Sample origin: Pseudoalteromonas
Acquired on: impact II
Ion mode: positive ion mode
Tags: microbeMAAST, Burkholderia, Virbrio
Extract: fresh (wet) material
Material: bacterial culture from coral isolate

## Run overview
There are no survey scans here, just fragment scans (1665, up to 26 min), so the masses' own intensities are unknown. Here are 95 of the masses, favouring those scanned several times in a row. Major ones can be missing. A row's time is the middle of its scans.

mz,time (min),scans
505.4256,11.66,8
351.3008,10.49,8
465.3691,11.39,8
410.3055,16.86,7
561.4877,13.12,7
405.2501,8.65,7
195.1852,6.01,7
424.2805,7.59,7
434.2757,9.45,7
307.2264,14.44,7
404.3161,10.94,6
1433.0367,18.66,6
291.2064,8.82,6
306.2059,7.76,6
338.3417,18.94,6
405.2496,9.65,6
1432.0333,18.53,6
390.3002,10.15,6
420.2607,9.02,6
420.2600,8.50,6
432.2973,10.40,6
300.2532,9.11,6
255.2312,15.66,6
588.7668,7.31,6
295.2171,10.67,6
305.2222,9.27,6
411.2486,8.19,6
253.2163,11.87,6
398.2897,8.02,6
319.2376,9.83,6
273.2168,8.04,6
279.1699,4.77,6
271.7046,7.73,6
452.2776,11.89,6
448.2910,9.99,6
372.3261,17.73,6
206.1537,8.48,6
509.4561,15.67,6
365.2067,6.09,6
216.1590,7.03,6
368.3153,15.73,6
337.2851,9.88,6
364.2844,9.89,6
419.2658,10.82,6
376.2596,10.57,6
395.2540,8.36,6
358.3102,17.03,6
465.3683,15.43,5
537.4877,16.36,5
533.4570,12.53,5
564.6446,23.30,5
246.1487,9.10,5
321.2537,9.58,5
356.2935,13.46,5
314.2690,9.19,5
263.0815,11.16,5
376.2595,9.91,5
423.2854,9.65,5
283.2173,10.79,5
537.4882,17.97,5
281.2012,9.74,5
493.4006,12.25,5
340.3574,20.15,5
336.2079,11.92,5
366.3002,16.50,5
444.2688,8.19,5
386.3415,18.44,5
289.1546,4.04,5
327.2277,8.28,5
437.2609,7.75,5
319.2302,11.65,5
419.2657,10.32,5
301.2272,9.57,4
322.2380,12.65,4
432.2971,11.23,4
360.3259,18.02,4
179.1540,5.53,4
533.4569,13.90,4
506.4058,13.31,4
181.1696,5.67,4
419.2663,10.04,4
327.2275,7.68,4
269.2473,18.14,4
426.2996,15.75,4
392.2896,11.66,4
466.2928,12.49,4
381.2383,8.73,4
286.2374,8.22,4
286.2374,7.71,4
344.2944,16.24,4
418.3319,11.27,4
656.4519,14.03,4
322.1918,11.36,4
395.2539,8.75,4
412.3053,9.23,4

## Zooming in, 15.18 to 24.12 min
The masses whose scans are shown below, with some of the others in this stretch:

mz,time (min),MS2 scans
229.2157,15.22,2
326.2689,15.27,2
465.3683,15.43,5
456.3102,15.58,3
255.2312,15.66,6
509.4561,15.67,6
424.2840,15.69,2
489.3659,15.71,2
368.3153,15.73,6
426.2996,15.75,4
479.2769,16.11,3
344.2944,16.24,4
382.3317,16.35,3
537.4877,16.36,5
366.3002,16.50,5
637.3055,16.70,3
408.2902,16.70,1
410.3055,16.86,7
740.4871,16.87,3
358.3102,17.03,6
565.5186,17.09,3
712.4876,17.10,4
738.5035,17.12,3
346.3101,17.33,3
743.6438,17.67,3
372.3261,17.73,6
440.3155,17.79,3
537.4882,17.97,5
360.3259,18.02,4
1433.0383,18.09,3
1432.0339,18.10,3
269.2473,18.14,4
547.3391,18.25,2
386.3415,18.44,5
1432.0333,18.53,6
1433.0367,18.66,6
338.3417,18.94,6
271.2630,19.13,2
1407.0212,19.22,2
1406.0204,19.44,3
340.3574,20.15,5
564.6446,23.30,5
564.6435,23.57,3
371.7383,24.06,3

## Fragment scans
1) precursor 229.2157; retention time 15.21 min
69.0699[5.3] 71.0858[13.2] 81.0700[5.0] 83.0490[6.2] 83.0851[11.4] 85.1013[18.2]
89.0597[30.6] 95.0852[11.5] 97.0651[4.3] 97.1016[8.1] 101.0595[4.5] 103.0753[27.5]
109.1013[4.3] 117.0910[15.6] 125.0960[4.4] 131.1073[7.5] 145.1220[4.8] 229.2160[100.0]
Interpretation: C14H29O2+; most likely C14H28O2 as [M+H]+. No structure assigned. Class: Fatty Acyls.
Assigned peaks:
- 69.0699 C5H9+
- 71.0858 C5H11+
- 81.0700 C6H9+
- 83.0490 C5H7O+
- 83.0851 C6H11+
- 85.1013 C6H13+
- 95.0852 C7H11+
- 97.0651 C6H9O+
- 97.1016 C7H13+
- 101.0595 C5H9O2+
- 103.0753 C5H11O2+
- 109.1013 C8H13+
- 117.0910 C6H13O2+
- 125.0960 C8H13O+
- 131.1073 C7H15O2+ (C7H14 lost)
- 145.1220 C8H17O2+ (C6H12 lost)
- 229.2160 precursor
Chance of each structure for C14H28O2 [M+H]+:
- Ethyl dodecanoate, CCCCCCCCCCCC(=O)OCC: 0.08
- Myristic acid, CCCCCCCCCCCCCC(=O)O: 0.07
- something else: 0.85

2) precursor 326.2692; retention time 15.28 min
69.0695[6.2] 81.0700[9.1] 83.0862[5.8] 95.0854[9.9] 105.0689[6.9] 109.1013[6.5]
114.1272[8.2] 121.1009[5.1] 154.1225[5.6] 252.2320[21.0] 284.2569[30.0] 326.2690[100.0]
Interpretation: The ion is C19H36NO3+.
Assigned peaks:
- 69.0695 C5H9+
- 81.0700 C6H9+
- 83.0862 C6H11+
- 95.0854 C7H11+
- 105.0689 C8H9+
- 109.1013 C8H13+
- 114.1272 C7H16N+
- 121.1009 C9H13+
- 154.1225 C9H16NO+
- 252.2320 C16H30NO+ (C3H6O2 lost)
- 284.2569 C17H34NO2+ (C2H2O lost)
- 326.2690 precursor

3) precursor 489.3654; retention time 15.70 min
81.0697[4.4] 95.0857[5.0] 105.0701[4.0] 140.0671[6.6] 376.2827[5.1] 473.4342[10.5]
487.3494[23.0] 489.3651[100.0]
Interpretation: C27H50N2NaO4+; most likely C27H50N2O4 as [M+Na]+. No structure assigned.

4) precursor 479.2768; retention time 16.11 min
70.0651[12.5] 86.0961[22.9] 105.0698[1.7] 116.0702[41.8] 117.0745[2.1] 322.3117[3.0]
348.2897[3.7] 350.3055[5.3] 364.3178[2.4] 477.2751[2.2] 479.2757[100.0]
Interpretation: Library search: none. No confident formula. Low-mass fragments fit 116.0702 C5H10NO2+, 86.0961 C5H12N+, 70.0651 C4H8N+.

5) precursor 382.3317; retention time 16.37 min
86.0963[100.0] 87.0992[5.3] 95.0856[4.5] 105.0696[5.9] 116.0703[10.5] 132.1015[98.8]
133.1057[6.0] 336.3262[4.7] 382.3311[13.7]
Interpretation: C23H44NO3+; most likely C23H43NO3 as [M+H]+. No structure assigned. Class: Carboxylic acids and derivatives.
Assigned peaks:
- 86.0963 C5H12N+
- 95.0856 C7H11+
- 105.0696 C8H9+
- 116.0703 C5H10NO2+
- 132.1015 C6H14NO2+
- 336.3262 C22H42NO+ (CH2O2 lost)
- 382.3311 precursor

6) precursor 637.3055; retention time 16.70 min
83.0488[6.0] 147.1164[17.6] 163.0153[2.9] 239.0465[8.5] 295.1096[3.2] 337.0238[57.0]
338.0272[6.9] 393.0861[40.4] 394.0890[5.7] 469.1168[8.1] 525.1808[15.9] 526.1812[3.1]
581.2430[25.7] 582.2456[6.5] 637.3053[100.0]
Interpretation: Tentative composition C33H51O8P2+.
Assigned peaks:
- 83.0488 C5H7O+
- 147.1164 C11H15+
- 163.0153 C5H8O4P+
- 239.0465 C11H12O4P+
- 295.1096 C15H20O4P+
- 337.0238 C11H15O8P2+
- 393.0861 C15H23O8P2+
- 469.1168 C21H27O8P2+
- 525.1808 C25H35O8P2+
- 581.2430 C29H43O8P2+ (C4H8 lost)
- 637.3053 precursor
Chance of each structure for C33H50O8P2 [M+H]+:
- CC(C)(C)c1ccc(OP2(=O)OCC3(CO2)COP(=O)(Oc2ccc(C(C)(C)C)cc2C(C)(C)C)OC3)c(C(C)(C)C)c1: 0.47
- something else: 0.53

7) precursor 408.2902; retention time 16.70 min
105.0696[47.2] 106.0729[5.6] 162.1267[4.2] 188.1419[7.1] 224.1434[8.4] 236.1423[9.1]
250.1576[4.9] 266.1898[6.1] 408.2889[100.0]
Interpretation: C27H38NO2+; most likely C27H37NO2 as [M+H]+. No structure assigned.
Assigned peaks:
- 105.0696 C8H9+
- 162.1267 C11H16N+
- 224.1434 C16H18N+
- 236.1423 C17H18N+
- 266.1898 C19H24N+
- 408.2889 precursor

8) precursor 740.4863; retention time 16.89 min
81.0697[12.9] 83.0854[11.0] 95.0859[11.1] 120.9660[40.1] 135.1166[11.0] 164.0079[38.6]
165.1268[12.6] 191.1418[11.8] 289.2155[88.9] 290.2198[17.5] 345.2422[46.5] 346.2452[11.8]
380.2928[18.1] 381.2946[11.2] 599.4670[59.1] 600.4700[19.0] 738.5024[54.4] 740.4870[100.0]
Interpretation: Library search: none. No confident formula. Losses from the precursor: C2H8NO4P to 599.4670. Low-mass fragments fit 135.1166 C10H15+, 95.0859 C7H11+, 83.0854 C6H11+, 81.0697 C6H9+.

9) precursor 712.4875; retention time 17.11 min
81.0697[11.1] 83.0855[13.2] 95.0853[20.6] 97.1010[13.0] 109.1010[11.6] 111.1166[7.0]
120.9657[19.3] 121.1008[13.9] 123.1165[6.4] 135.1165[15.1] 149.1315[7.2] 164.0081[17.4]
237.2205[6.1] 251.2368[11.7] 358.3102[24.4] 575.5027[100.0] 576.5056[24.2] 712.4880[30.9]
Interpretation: A weak lead: PE 32:1, C37H72NO8P, [M+Na]+. This scan alone may not settle the call.
Assigned peaks:
- 81.0697 C6H9+
- 83.0855 C6H11+
- 95.0853 C7H11+
- 97.1010 C7H13+
- 109.1010 C8H13+
- 111.1166 C8H15+
- 121.1008 C9H13+
- 123.1165 C9H15+
- 135.1165 C10H15+
- 149.1315 C11H17+
- 164.0081 C2H8NNaO4P+
- 237.2205 C16H29O+
- 251.2368 C17H31O+
- 358.3102 C24H40NO+
- 712.4880 precursor

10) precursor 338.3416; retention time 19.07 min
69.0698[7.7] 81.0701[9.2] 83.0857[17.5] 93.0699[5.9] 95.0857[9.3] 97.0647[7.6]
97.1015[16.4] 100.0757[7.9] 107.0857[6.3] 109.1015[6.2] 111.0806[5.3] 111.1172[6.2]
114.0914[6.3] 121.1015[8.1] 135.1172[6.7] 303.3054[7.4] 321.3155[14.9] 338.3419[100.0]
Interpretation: C22H44NO+; most likely C22H43NO as [M+H]+. No structure assigned. Class: Fatty Acyls.
Assigned peaks:
- 69.0698 C5H9+
- 81.0701 C6H9+
- 83.0857 C6H11+
- 93.0699 C7H9+
- 95.0857 C7H11+
- 97.0647 C6H9O+
- 97.1015 C7H13+
- 100.0757 C5H10NO+
- 107.0857 C8H11+
- 109.1015 C8H13+
- 111.0806 C7H11O+
- 111.1172 C8H15+
- 114.0914 C6H12NO+
- 121.1015 C9H13+
- 135.1172 C10H15+
- 303.3054 C22H39+ (H2O + NH3 lost)
- 321.3155 C22H41O+ (NH3 lost)
- 338.3419 precursor

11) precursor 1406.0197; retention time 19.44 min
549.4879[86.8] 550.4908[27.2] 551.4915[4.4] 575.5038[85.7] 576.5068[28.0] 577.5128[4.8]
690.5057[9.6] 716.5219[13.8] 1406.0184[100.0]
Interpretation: Tentative composition C74H148N2NaO16P2+. Another ion of the same compound would help confirm this. Much of the strong signal is not assigned to this ion.

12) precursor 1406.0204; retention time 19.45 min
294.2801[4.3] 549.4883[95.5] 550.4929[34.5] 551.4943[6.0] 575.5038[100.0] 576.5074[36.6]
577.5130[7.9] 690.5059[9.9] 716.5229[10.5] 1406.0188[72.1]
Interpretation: Tentative composition C74H148N2NaO16P2+. Another ion of the same compound would help confirm this. Much of the strong signal is not assigned to this ion.

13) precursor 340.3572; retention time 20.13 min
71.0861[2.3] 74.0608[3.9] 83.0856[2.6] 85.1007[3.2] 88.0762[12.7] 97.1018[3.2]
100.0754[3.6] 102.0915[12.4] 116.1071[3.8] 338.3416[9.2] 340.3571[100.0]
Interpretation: Tentatively Docosanamide, CCCCCCCCCCCCCCCCCCCCCC(N)=O or a related isomer (C22H45NO, [M+H]+). Class: Fatty Acyls.
Assigned peaks:
- 71.0861 C5H11+
- 74.0608 C3H8NO+
- 83.0856 C6H11+
- 85.1007 C6H13+
- 88.0762 C4H10NO+
- 97.1018 C7H13+
- 100.0754 C5H10NO+
- 102.0915 C5H12NO+
- 116.1071 C6H14NO+
- 340.3571 precursor

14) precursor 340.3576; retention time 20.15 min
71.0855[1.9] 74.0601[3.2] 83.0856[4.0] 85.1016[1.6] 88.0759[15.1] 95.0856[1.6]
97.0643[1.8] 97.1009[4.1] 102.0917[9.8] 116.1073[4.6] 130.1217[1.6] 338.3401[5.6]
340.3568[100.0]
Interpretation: Tentatively Docosanamide, CCCCCCCCCCCCCCCCCCCCCC(N)=O or a related isomer (C22H45NO, [M+H]+). Class: Fatty Acyls.
Assigned peaks:
- 71.0855 C5H11+
- 74.0601 C3H8NO+
- 83.0856 C6H11+
- 85.1016 C6H13+
- 88.0759 C4H10NO+
- 95.0856 C7H11+
- 97.0643 C6H9O+
- 97.1009 C7H13+
- 102.0917 C5H12NO+
- 116.1073 C6H14NO+
- 130.1217 C7H16NO+
- 340.3568 precursor

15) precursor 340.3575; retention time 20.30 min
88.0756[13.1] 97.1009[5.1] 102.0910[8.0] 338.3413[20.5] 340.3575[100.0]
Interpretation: C22H46NO+; most likely C22H45NO as [M+H]+. No structure assigned.
Assigned peaks:
- 88.0756 C4H10NO+
- 97.1009 C7H13+
- 102.0910 C5H12NO+
- 340.3575 precursor
Chance of each structure for C22H45NO [M+H]+:
- Docosanamide, CCCCCCCCCCCCCCCCCCCCCC(N)=O: 0.41
- something else: 0.59

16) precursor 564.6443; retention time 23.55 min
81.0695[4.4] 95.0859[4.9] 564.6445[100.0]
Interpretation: The ion is C39H82N+. This scan alone may not settle the call.

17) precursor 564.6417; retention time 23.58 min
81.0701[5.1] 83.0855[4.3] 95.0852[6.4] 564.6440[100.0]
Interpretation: The ion is C39H82N+. This scan alone may not settle the call.

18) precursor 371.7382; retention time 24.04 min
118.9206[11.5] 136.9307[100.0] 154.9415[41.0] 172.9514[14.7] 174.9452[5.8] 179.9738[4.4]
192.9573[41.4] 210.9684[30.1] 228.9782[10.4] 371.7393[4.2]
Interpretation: Likely inorganic or metal-containing ion.

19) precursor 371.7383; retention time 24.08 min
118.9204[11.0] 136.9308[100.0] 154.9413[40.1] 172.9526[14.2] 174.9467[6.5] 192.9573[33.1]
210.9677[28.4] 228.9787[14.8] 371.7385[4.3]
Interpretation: Likely inorganic or metal-containing ion.

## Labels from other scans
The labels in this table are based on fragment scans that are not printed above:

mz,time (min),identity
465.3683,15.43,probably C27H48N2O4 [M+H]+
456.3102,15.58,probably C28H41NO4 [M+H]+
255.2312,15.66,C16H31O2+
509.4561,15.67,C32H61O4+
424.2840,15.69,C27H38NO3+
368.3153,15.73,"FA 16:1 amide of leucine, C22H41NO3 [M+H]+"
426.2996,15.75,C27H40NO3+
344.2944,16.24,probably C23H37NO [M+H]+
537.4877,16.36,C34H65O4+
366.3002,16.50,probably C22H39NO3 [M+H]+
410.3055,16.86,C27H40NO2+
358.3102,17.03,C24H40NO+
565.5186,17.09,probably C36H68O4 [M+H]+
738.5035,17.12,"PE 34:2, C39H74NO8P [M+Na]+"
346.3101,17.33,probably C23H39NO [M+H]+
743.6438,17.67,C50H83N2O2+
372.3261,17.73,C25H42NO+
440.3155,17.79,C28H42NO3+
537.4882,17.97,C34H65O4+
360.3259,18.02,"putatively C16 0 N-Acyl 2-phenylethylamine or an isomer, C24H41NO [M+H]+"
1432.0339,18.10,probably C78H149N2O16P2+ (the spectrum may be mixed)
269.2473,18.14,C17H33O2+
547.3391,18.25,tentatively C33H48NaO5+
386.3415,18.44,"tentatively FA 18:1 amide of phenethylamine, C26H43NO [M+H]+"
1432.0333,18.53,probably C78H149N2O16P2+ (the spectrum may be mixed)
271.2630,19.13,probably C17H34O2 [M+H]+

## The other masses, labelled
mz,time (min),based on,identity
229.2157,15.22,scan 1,probably C14H28O2 [M+H]+
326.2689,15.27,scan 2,C19H36NO3+
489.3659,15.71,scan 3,probably C27H50N2O4 [M+Na]+
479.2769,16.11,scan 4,not assigned
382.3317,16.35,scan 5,probably C23H43NO3 [M+H]+
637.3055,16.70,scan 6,tentatively C33H51O8P2+
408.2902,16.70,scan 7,probably C27H37NO2 [M+H]+
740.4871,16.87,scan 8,not assigned
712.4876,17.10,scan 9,"tentatively PE 32:1, C37H72NO8P [M+Na]+"
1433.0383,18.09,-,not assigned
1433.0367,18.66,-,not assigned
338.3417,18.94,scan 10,probably C22H43NO [M+H]+
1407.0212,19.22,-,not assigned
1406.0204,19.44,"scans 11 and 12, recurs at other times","tentatively C74H148N2NaO16P2+ (the spectrum may be mixed) (perhaps background, or a peak's tail)"
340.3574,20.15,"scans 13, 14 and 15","tentatively Docosanamide or an isomer, C22H45NO [M+H]+, usually a lab contaminant"
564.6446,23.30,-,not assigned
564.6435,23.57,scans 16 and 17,probably C39H82N+
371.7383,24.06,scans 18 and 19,probably an inorganic or metal-containing ion